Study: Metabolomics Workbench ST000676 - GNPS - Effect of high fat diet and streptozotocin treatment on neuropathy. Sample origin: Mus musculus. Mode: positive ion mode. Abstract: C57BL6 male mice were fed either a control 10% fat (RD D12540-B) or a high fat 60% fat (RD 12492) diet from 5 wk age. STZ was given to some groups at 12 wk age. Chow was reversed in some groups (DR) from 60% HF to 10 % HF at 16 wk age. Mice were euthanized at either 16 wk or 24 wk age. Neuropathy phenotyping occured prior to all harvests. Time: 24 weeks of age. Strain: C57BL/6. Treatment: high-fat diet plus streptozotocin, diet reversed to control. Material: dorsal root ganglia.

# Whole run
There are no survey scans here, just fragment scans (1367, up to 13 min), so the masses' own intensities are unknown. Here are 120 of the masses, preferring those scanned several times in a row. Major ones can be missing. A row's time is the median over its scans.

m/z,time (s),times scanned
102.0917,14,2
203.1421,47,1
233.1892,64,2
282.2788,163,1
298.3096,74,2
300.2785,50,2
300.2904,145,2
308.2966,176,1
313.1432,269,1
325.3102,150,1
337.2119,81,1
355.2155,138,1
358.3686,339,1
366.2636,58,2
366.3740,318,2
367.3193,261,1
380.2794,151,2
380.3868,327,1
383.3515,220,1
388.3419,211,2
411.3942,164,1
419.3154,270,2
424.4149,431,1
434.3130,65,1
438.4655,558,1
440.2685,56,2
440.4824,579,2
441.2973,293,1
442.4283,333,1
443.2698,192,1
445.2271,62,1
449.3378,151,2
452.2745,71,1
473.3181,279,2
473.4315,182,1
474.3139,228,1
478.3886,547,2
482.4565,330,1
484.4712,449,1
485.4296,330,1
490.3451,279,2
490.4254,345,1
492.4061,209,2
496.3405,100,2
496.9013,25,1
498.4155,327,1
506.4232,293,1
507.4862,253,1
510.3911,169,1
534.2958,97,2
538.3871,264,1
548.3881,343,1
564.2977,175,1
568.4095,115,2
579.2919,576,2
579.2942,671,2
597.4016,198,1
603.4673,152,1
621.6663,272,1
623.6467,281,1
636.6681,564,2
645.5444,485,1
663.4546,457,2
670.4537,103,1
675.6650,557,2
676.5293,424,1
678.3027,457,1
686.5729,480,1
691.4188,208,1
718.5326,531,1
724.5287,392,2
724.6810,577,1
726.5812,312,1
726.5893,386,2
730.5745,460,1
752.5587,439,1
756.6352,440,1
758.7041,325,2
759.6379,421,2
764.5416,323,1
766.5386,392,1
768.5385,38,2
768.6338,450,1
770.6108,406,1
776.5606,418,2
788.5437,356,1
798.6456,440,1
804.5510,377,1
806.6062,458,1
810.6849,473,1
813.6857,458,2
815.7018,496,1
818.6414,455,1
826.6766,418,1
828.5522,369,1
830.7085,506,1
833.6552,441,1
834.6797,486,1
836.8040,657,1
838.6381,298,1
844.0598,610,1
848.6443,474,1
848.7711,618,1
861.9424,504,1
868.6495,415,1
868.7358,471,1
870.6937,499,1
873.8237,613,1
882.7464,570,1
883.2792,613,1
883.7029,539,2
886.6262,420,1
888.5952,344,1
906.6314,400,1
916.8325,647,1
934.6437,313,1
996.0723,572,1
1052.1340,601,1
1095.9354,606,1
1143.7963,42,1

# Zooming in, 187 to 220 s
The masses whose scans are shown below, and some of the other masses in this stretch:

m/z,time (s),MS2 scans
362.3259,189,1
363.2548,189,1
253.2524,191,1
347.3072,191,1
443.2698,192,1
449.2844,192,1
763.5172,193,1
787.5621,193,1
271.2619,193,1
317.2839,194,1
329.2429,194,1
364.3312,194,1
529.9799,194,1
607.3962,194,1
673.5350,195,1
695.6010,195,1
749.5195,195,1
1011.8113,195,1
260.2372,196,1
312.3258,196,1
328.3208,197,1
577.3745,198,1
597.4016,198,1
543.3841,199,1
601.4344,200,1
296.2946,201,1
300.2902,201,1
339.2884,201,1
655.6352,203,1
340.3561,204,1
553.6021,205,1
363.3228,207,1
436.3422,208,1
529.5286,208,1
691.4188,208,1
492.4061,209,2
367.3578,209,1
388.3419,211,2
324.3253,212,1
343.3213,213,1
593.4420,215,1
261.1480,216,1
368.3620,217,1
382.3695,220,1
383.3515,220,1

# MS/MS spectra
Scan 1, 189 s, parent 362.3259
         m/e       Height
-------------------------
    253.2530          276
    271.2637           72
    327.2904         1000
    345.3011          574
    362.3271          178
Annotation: Probably MG 17:0, C20H40O4, as [M+NH4]+.
Assigned peaks:
  253.2530: C17H33O+
  271.2637: C17H35O2+ (loss of C3H9NO2)
  327.2904: C20H39O3+ (loss of H2O + NH3)
  345.3011: C20H41O4+ (loss of NH3)
  362.3271: precursor

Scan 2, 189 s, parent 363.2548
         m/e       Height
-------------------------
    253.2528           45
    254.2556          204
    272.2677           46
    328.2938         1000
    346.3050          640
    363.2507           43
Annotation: Ion formula probably C22H35O4+. Much of the strong signal is not assigned to this ion.

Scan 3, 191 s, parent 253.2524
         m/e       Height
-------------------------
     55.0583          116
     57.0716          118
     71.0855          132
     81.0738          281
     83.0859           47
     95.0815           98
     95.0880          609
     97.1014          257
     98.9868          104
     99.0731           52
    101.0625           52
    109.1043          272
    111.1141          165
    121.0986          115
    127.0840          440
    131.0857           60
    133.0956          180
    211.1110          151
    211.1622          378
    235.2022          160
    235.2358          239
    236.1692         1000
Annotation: Ion formula probably C17H33O+. This scan alone may not settle the call.

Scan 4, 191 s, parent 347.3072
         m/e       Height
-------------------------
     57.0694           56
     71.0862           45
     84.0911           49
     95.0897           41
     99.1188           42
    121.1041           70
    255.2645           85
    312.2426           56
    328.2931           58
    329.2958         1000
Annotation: Ion formula probably C20H41O4+. What was isolated is the M+2 isotope of that ion.

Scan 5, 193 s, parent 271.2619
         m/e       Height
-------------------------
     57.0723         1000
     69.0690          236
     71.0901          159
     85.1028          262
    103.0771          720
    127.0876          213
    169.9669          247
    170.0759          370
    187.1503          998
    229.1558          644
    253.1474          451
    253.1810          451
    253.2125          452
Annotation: Ion formula probably C17H35O2+. This scan alone may not settle the call.

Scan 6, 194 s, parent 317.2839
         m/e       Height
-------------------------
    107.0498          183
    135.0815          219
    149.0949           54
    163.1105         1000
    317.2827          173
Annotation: Ion formula probably C22H37O+. This ion alone may not settle the call.
Assigned peaks:
  107.0498: C7H7O+
  149.0949: C10H13O+
  163.1105: C11H15O+
  317.2827: precursor

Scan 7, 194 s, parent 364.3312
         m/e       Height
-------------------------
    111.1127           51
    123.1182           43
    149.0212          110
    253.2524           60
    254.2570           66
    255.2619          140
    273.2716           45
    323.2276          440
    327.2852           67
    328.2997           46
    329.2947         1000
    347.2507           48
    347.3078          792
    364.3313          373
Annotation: Ion formula probably C22H42N3O+. This ion alone may not settle the call.

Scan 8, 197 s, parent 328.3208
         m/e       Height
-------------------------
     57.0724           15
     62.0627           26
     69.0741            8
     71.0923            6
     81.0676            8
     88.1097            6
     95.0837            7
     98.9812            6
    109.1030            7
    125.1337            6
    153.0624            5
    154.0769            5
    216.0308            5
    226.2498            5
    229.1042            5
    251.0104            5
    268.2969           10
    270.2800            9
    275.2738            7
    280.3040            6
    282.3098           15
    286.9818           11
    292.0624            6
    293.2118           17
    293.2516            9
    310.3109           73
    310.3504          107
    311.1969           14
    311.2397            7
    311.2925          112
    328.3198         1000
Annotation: Tentatively NAE 18:0, CCCCCCCCCCCCCCCCCC(=O)NCCO or a related isomer (C20H41NO2, [M+H]+).

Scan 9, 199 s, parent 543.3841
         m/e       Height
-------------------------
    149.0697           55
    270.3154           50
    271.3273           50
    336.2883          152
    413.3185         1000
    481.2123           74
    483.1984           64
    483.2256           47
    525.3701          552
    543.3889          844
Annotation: Formula candidates: C29H55N2O5S+, score 0.35. Neutral losses: H2O to 525.3701.

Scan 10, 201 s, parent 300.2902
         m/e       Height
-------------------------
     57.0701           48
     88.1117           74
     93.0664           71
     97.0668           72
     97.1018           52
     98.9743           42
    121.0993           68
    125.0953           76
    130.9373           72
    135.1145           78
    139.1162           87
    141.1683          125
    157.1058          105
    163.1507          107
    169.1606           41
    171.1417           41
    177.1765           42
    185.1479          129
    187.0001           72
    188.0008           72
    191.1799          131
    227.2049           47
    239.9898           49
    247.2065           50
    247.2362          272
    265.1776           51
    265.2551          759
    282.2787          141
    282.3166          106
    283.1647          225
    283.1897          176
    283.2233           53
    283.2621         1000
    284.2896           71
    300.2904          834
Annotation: Composition C18H38NO2+; not identified further.

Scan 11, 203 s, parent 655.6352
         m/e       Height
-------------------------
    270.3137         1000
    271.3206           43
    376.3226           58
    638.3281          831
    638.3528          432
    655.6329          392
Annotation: Ion formula probably C40H83N2O4+. This ion alone may not settle the call.

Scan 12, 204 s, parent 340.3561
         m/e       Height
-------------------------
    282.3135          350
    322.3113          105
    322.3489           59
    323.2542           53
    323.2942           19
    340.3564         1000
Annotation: Ion formula probably C22H46NO+. This scan alone may not settle the call.
Assigned peaks:
  282.3135: C19H40N+ (loss of C3H6O)
  340.3564: precursor

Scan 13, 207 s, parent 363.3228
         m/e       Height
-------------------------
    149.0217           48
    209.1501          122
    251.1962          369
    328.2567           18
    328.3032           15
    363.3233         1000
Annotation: Formula candidates: C19H43N2O4+, score 0.75. The first would be C19H42N2O4 as [M+H]+. Assuming C19H43N2O4+: peaks explained: 251.1962 C11H27N2O4+, 209.1501 C8H21N2O4+.

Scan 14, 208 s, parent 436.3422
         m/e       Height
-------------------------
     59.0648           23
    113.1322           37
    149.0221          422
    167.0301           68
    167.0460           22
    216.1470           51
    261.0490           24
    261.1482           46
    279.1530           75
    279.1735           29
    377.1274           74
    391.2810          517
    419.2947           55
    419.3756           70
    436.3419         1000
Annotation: Ion formula probably C26H46NO4+. This scan alone may not settle the call.

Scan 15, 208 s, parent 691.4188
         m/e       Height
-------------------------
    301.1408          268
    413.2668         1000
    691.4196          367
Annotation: Composition C40H60NaO8+; not identified further. This scan alone may not settle the call.
Assigned peaks:
  301.1408: C16H22NaO4+
  691.4196: precursor

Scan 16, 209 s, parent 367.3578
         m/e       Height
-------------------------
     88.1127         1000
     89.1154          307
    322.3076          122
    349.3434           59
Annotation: Ion formula probably C24H47O2+.

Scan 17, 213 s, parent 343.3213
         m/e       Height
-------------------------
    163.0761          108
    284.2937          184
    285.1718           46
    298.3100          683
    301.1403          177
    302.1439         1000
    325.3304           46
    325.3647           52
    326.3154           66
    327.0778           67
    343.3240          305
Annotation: Ion formula probably C21H43O3+. This ion alone may not settle the call. Much of the strong signal is not assigned to this ion.

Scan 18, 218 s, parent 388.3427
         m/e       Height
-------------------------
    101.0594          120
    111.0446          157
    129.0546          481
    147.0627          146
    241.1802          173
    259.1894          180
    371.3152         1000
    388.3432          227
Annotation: [M+NH4]+ of C22H42O4, probably Di(2-ethylhexyl) adipate, CCCCC(CC)COC(=O)CCCCC(=O)OCC(CC)CCCC. Class: Fatty Acyls.
Assigned peaks:
  101.0594: C5H9O2+
  111.0446: C6H7O2+
  129.0546: C6H9O3+
  259.1894: C14H27O4+
  371.3152: C22H43O4+ (loss of NH3)
  388.3432: precursor
Candidates for C22H42O4 [M+NH4]+, with the chance of each:
  Di(2-ethylhexyl) adipate, CCCCC(CC)COC(=O)CCCCC(=O)OCC(CC)CCCC (85%)
  Dioctyl adipate, CCCCCCCCOC(=O)CCCCC(=O)OCCCCCCCC (7%)
  none of these (8%)

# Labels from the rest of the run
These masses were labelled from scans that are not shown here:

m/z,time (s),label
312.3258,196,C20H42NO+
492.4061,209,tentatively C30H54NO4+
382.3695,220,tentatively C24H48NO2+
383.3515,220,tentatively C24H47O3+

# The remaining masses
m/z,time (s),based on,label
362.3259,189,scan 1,"likely MG 17:0, C20H40O4 [M+NH4]+"
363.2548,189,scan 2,tentatively C22H35O4+ (the spectrum may be mixed)
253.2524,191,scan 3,tentatively C17H33O+
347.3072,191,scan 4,perhaps an isotope peak of C20H41O4+
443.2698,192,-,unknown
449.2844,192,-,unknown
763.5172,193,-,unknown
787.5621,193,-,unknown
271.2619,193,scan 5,tentatively C17H35O2+
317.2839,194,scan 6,tentatively C22H37O+
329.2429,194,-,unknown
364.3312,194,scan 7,tentatively C22H42N3O+
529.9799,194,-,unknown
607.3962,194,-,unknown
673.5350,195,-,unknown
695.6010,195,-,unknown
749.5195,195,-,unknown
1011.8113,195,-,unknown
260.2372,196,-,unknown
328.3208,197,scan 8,"tentatively NAE 18:0 or an isomer, C20H41NO2 [M+H]+"
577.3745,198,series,"probably a PEG-type polymer or detergent, in a series with steps of C2H4O"
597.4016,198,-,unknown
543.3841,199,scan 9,unknown
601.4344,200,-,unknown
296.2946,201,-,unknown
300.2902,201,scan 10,probably C18H38NO2+
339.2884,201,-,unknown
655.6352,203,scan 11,tentatively C40H83N2O4+
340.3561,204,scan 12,tentatively C22H46NO+
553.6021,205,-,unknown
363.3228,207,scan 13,unknown
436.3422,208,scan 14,tentatively C26H46NO4+
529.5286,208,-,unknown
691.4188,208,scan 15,probably C40H60NaO8+
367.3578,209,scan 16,tentatively C24H47O2+
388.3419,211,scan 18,"likely Di(2-ethylhexyl) adipate, C22H42O4 [M+NH4]+, usually a lab contaminant"
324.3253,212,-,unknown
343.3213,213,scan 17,tentatively C21H43O3+ (the spectrum may be mixed)
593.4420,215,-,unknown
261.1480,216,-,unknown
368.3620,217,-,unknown